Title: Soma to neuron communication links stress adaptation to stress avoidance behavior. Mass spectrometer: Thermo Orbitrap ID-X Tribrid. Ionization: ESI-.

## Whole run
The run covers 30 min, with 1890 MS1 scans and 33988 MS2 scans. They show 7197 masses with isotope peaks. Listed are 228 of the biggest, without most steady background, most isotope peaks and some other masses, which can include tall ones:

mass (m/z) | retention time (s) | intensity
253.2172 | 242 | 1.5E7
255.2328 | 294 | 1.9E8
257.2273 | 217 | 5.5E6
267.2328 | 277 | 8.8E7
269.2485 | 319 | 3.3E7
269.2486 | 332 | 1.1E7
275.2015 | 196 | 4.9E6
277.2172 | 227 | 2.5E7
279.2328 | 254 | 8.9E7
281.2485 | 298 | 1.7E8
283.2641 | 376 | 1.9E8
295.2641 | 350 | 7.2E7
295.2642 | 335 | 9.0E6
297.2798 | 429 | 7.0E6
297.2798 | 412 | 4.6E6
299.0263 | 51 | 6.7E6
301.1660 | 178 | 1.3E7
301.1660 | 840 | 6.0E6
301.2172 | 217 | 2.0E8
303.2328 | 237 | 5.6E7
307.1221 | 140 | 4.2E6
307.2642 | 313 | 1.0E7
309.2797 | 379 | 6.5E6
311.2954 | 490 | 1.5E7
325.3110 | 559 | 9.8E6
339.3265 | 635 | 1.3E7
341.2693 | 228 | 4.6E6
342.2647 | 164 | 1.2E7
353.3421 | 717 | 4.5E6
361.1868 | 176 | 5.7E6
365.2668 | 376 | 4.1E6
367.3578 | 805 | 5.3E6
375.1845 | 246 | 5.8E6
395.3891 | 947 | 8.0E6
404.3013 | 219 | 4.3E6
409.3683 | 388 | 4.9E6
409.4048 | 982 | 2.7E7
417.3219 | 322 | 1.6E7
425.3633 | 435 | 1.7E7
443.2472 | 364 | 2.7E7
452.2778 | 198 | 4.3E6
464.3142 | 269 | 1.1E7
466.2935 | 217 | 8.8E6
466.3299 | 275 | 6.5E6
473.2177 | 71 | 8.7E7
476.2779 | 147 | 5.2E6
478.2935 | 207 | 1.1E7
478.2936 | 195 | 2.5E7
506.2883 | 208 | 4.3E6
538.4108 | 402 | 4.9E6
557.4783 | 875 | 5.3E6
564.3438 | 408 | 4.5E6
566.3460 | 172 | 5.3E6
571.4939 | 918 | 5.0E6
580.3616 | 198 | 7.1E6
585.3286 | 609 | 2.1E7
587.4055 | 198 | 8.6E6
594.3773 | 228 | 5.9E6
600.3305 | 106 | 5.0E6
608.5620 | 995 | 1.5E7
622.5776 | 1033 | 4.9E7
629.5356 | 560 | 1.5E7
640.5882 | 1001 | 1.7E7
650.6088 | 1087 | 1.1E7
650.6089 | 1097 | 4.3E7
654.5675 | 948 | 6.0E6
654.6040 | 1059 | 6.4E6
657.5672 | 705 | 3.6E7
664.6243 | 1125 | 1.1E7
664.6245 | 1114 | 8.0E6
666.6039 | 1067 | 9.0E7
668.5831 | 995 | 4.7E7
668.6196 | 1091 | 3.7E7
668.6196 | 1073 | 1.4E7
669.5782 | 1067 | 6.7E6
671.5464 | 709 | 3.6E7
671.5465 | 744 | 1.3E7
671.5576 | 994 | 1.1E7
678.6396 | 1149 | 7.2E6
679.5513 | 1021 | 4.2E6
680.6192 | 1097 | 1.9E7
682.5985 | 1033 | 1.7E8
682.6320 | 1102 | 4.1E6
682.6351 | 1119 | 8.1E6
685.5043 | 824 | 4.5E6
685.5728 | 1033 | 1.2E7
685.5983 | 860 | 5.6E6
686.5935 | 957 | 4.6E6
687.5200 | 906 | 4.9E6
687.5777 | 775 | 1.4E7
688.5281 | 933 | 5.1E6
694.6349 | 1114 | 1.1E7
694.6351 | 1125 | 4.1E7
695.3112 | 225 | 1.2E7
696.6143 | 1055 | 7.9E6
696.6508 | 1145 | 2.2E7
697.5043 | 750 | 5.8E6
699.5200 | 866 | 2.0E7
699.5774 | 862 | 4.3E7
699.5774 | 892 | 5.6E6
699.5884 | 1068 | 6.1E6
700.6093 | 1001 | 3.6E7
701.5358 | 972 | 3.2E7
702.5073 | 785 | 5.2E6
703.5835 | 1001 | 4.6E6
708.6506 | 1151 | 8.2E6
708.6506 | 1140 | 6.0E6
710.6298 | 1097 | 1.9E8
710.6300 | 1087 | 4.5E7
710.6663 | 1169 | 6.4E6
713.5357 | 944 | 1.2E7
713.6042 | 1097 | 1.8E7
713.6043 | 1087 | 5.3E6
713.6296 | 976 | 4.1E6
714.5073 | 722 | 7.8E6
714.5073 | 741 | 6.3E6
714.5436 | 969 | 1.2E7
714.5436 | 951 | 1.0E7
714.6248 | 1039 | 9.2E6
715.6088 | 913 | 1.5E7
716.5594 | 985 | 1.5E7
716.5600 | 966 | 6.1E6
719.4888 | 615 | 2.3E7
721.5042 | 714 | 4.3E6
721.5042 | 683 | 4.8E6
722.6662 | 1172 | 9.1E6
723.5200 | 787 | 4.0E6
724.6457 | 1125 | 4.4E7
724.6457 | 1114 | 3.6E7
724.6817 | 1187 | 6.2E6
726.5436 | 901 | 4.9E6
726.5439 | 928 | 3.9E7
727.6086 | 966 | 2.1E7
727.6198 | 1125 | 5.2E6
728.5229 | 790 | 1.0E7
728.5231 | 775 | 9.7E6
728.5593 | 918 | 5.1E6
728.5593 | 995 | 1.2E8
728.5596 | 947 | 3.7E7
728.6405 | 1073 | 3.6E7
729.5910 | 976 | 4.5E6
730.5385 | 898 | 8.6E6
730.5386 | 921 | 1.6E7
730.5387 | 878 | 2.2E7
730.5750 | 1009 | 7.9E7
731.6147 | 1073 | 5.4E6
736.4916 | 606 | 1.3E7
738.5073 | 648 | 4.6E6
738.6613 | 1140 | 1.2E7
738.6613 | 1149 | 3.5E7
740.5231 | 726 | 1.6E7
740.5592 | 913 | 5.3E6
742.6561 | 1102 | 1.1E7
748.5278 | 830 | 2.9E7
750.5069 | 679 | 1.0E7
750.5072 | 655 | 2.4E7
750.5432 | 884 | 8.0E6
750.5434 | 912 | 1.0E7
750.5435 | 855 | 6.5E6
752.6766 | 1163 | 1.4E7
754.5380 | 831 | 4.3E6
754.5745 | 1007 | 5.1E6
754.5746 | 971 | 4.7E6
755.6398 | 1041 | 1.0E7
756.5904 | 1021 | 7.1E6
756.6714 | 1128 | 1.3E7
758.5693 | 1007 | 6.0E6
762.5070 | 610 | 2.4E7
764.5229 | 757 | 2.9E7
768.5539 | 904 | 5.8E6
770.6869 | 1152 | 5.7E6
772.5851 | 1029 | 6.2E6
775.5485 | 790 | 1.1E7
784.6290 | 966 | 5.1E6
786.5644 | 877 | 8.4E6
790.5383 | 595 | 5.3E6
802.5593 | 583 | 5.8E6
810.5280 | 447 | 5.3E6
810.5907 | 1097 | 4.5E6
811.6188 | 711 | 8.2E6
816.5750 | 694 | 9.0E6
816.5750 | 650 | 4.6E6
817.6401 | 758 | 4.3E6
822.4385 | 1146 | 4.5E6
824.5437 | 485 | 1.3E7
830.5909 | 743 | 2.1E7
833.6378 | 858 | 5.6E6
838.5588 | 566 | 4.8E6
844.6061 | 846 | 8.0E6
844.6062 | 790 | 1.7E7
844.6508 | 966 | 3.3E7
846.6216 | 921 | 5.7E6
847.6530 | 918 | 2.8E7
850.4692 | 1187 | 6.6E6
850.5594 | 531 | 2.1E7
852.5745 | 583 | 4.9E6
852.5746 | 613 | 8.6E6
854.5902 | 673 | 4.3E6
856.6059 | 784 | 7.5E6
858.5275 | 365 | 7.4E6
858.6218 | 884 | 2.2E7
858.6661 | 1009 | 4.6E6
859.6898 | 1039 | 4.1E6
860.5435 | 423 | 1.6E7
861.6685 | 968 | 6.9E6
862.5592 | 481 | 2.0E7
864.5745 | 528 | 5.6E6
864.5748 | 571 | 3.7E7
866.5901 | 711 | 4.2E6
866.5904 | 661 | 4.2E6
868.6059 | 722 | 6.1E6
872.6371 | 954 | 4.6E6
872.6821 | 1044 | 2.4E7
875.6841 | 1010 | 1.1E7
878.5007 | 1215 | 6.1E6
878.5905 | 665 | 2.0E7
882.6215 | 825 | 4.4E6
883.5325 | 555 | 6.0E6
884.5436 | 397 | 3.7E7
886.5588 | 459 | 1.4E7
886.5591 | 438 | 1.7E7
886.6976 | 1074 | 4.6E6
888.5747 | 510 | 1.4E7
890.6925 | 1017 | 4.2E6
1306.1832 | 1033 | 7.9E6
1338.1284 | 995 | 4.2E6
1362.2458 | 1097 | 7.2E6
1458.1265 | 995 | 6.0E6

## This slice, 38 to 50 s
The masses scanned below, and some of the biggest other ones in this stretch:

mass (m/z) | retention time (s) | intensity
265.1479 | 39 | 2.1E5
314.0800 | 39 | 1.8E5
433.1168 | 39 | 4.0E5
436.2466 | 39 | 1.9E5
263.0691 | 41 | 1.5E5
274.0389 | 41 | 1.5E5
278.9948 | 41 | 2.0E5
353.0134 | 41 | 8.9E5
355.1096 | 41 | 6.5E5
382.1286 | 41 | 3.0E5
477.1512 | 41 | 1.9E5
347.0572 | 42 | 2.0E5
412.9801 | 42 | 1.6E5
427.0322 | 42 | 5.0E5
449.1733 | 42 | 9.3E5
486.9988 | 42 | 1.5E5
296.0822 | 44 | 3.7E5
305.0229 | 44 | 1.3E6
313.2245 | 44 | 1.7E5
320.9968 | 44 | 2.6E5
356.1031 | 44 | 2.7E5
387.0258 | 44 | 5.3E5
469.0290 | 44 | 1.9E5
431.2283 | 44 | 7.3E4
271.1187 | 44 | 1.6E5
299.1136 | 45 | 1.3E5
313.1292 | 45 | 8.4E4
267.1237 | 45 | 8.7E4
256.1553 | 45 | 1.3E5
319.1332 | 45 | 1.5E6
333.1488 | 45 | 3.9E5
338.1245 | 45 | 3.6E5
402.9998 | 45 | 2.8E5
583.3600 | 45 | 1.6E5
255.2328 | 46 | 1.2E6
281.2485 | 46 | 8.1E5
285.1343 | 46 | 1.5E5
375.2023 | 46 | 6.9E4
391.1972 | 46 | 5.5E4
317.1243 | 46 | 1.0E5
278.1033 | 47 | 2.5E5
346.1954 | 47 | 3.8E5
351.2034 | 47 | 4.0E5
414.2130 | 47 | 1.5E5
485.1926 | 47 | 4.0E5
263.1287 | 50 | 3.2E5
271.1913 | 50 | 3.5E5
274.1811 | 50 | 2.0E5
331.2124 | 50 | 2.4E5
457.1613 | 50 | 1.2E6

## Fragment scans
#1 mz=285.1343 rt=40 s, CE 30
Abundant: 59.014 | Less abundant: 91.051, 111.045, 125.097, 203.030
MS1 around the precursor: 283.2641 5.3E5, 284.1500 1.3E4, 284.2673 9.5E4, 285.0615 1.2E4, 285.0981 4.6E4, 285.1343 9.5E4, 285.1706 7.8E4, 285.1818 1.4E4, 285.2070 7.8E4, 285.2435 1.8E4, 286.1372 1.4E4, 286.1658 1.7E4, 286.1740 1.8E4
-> C14H21O6-; most likely C14H22O6 as [M-H]-. No structure assigned. The spectrum may be mixed.
Peak formulas, by exact mass:
  125.097 C8H13O-
  111.045 C6H7O2-
  59.014 C2H3O2-

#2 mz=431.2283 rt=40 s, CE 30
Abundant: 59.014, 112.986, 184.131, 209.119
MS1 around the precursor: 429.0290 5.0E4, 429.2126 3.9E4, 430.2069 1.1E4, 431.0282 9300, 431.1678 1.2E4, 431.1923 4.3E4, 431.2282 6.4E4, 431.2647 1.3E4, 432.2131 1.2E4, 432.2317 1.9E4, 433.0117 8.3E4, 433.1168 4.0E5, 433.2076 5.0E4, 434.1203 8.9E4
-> The ion is C21H35O9-. This scan alone may not settle the call. The spectrum may be mixed.
Peak formulas, by exact mass:
  209.119 C12H17O3-
  59.014 C2H3O2-

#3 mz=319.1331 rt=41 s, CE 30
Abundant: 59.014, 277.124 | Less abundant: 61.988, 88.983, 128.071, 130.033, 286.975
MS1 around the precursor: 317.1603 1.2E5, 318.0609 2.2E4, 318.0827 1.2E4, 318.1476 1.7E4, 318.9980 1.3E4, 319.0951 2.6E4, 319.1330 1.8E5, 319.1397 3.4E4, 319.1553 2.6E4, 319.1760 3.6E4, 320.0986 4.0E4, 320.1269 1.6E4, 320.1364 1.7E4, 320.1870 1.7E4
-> The ion is C13H23N2O5S-. Class: Carboxylic acids and derivatives. This scan alone may not settle the call.
Peak formulas, by exact mass:
  130.033 C5H8NOS-
  128.071 C6H10NO2-
  59.014 C2H3O2-

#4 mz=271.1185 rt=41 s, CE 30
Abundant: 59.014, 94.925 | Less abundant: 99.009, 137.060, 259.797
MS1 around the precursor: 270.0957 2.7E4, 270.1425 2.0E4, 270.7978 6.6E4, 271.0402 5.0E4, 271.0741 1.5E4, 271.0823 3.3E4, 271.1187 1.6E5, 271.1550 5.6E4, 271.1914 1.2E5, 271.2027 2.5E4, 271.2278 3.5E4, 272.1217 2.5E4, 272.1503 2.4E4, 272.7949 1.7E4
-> Tentative composition C13H19O6-. The spectrum may be mixed.
Peak formulas, by exact mass:
  137.060 C8H9O2-
  99.009 C4H3O3-
  59.014 C2H3O2-

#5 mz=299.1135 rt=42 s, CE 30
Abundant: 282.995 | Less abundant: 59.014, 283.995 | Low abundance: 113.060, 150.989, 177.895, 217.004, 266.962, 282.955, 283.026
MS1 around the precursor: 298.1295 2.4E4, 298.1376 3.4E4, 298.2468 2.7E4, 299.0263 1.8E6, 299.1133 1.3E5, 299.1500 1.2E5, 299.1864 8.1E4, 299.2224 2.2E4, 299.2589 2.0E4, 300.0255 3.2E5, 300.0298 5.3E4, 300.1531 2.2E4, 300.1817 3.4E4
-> The ion is C14H19O7-. This ion alone may not settle the call. The spectrum may be mixed.

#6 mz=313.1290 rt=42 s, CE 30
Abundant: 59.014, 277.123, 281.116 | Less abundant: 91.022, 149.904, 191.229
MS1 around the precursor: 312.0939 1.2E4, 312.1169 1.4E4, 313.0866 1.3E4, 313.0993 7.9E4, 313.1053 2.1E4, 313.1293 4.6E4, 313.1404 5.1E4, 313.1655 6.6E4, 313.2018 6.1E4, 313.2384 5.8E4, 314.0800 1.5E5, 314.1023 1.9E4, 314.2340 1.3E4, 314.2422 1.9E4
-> Tentative composition C15H21O7-. This scan alone may not settle the call. Much of the strong signal is not assigned to this ion. The spectrum may be mixed.

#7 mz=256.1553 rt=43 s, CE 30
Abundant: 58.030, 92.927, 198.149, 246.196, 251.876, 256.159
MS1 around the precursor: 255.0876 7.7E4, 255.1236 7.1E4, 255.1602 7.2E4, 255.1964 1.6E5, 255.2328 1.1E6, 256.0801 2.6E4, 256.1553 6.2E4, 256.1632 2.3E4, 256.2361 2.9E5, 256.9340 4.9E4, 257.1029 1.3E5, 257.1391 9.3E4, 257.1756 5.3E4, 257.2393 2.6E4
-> Tentative composition C13H22NO4-. This scan alone may not settle the call. The spectrum may be mixed.

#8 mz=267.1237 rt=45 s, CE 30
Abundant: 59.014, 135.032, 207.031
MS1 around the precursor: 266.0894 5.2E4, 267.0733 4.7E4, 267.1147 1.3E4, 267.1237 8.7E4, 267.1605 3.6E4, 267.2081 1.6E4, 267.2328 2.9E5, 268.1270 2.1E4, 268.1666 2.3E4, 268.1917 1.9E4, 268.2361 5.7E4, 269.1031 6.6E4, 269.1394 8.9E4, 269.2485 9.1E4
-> Tentative composition C14H19O5-. This ion alone may not settle the call. The spectrum may be mixed.

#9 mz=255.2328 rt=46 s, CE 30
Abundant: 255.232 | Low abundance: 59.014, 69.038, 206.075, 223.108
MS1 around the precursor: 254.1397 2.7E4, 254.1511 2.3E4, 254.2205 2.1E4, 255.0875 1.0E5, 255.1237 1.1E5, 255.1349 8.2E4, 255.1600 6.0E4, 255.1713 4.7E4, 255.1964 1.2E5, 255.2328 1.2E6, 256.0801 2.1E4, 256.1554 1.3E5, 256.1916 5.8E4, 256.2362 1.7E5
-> Tentative composition C16H31O2-.

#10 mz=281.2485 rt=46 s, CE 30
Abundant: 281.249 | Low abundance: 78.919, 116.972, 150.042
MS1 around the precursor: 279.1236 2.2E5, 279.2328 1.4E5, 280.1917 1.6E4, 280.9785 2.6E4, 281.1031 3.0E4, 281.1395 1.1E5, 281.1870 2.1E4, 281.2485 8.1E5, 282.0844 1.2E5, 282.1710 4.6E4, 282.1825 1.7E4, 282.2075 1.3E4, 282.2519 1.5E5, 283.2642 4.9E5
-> Tentative composition C18H33O2-. This scan alone may not settle the call.

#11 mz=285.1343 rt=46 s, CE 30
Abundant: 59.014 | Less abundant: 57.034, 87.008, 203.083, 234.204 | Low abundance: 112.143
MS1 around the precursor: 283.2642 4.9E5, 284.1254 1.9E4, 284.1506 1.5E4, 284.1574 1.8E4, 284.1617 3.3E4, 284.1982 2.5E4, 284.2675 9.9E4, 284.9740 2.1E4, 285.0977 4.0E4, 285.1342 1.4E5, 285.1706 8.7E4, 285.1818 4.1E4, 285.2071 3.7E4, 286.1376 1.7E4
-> Tentative composition C14H21O6-. The spectrum may be mixed.
Peak formulas, by exact mass:
  87.008 C3H3O3-
  59.014 C2H3O2-
  57.034 C3H5O-

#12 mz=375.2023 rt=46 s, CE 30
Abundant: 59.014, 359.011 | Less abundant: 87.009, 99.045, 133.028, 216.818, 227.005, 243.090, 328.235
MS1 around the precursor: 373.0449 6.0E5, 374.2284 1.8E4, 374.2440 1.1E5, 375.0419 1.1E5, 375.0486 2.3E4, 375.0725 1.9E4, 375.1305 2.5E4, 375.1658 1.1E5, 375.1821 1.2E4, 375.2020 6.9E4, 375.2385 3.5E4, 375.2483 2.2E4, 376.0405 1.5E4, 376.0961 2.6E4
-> The ion is C18H31O8-. This scan alone may not settle the call. Much of the strong signal is not assigned to this ion. The spectrum may be mixed.

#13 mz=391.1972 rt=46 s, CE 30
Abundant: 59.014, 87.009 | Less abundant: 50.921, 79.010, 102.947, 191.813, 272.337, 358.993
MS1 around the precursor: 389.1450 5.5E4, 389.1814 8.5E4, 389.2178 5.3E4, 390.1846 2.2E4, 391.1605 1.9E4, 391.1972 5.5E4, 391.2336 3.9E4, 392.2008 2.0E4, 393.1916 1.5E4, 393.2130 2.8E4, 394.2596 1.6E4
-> The ion is C18H31O9-. This scan alone may not settle the call. Much of the strong signal is not assigned to this ion. The spectrum may be mixed.

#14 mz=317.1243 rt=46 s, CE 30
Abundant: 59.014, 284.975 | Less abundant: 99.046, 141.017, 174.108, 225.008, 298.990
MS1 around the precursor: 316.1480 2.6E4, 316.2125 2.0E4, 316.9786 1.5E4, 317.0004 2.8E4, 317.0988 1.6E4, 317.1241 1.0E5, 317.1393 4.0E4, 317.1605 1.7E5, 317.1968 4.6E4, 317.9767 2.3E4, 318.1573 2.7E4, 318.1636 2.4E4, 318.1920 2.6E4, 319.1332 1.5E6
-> The ion is C14H21O8-. This scan alone may not settle the call. The spectrum may be mixed.
Peak formulas, by exact mass:
  99.046 C5H7O2-
  59.014 C2H3O2-

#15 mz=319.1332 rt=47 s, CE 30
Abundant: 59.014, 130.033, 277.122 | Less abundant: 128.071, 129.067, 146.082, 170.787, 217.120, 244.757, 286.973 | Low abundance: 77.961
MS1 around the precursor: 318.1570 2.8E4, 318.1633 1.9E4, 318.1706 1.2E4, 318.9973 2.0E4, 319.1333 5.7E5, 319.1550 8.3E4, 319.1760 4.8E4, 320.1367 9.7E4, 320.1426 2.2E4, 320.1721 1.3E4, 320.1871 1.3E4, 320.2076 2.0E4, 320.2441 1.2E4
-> C13H23N2O5S-; most likely C13H24N2O5S as [M-H]-. No structure assigned. Class: Carboxylic acids and derivatives.
Peak formulas, by exact mass:
  277.122 C11H21N2O4S- loss of C2H2O
  217.120 C9H17N2O4-
  146.082 C6H12NO3-
  130.033 C5H8NOS-
  129.067 C5H9N2O2-
  128.071 C6H10NO2-
  59.014 C2H3O2-
Possible structures for C13H24N2O5S [M-H]- (probability):
  CC(=O)OC(C(=O)NCCC(=O)NCCS)C(C)(C)CO (in silico), p=9%
  CC(=O)OCC(C)(C)C(O)C(=O)NCCC(=O)NCCS, p=4%
  something else, p=87%

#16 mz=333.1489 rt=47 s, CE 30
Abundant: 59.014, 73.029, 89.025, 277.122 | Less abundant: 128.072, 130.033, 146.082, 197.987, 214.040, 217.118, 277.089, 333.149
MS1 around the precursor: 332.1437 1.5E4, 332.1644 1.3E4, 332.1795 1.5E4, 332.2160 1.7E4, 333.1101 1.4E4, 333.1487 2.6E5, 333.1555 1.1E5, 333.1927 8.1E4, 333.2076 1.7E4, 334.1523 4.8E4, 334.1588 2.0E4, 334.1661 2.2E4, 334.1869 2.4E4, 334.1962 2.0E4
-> C14H25N2O5S-; most likely C14H26N2O5S as [M-H]-. No structure assigned.
Peak formulas, by exact mass:
  333.149 C14H25N2O5S- precursor
  277.122 C11H21N2O4S- loss of C3H4O
  217.118 C9H17N2O4-
  146.082 C6H12NO3-
  130.033 C5H8NOS-
  128.072 C6H10NO2-
  89.025 C3H5O3-
  73.029 C3H5O2-
  59.014 C2H3O2-
Possible structures for C14H26N2O5S [M-H]- (probability):
  CCC(=O)OCC(C)(C)C(O)C(=O)NCCC(=O)NCCS, p=39%
  something else, p=61%

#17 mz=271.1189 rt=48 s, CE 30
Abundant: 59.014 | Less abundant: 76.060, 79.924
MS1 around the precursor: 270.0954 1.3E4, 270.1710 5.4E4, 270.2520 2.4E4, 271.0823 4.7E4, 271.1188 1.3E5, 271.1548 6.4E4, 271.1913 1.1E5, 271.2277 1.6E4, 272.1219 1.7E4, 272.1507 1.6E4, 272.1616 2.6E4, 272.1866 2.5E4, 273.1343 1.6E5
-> The ion is C13H19O6-. This scan alone may not settle the call. The spectrum may be mixed.
Peak formulas, by exact mass:
  59.014 C2H3O2-

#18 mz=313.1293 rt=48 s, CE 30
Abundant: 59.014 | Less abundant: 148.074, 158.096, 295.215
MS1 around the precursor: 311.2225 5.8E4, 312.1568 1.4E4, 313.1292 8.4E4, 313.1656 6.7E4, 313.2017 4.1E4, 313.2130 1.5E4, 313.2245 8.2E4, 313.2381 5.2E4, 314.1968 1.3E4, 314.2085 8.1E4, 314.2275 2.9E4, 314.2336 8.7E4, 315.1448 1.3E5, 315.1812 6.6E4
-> Tentative composition C15H21O7-. This scan alone may not settle the call. The spectrum may be mixed.
Peak formulas, by exact mass:
  59.014 C2H3O2-

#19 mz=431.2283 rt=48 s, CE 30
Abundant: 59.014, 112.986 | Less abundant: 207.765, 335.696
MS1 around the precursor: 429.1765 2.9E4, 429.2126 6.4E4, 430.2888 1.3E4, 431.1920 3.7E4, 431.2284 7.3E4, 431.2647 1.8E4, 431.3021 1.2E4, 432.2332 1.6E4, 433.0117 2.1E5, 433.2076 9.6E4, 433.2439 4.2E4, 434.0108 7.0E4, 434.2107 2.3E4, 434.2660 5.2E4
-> The ion is C21H35O9-. This scan alone may not settle the call.
Peak formulas, by exact mass:
  59.014 C2H3O2-

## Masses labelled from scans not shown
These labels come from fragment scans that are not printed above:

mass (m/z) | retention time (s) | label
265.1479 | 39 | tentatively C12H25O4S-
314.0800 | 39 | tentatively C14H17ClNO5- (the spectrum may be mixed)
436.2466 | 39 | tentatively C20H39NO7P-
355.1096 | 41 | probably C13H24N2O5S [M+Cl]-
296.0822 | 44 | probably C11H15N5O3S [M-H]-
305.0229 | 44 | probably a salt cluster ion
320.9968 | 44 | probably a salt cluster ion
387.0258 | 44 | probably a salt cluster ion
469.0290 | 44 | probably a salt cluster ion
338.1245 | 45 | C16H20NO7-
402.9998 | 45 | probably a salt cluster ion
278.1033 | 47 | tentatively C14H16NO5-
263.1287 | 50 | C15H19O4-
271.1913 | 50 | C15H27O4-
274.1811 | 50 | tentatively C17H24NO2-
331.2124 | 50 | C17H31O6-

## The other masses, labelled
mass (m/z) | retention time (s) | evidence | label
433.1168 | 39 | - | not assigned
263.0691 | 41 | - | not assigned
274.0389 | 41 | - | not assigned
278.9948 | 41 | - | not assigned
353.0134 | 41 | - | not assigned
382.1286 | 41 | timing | probably [M+NO3]- of the molecule that gives 355.1096 (C13H24N2O5S)
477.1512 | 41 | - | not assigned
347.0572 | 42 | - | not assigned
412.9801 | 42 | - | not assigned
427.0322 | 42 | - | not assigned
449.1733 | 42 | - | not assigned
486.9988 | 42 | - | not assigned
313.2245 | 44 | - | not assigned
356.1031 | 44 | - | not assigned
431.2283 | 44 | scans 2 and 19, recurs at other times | probably C21H35O9- (the spectrum may be mixed) (perhaps background, or a peak's tail)
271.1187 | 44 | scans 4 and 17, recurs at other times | tentatively C13H19O6- (the spectrum may be mixed) (perhaps background, or a peak's tail)
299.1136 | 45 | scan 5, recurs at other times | probably C14H19O7- (the spectrum may be mixed) (perhaps background, or a peak's tail)
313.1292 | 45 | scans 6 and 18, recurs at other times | tentatively C15H21O7- (the spectrum may be mixed) (perhaps background, or a peak's tail)
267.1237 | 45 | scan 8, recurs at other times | tentatively C14H19O5- (the spectrum may be mixed) (perhaps background, or a peak's tail)
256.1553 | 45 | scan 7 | tentatively C13H22NO4- (the spectrum may be mixed)
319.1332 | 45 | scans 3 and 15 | probably C13H24N2O5S [M-H]-
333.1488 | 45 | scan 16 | probably C14H26N2O5S [M-H]-
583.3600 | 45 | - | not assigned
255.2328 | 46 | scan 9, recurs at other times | tentatively C16H31O2- (perhaps background, or a peak's tail)
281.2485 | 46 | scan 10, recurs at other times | tentatively C18H33O2- (perhaps background, or a peak's tail)
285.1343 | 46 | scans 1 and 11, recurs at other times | probably C14H22O6 [M-H]- (the spectrum may be mixed) (perhaps background, or a peak's tail)
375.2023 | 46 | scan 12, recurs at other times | probably C18H31O8- (the spectrum may be mixed) (perhaps background, or a peak's tail)
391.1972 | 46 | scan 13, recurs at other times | probably C18H31O9- (the spectrum may be mixed) (perhaps background, or a peak's tail)
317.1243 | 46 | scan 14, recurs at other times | probably C14H21O8- (the spectrum may be mixed) (perhaps background, or a peak's tail)
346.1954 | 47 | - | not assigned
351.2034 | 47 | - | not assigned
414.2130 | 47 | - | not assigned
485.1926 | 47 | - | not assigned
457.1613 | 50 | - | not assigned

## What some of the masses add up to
- At 41 s, 2 masses probably come from one molecule, C13H24N2O5S: 355.1096 [M+Cl]- and 382.1286 [M+NO3]-.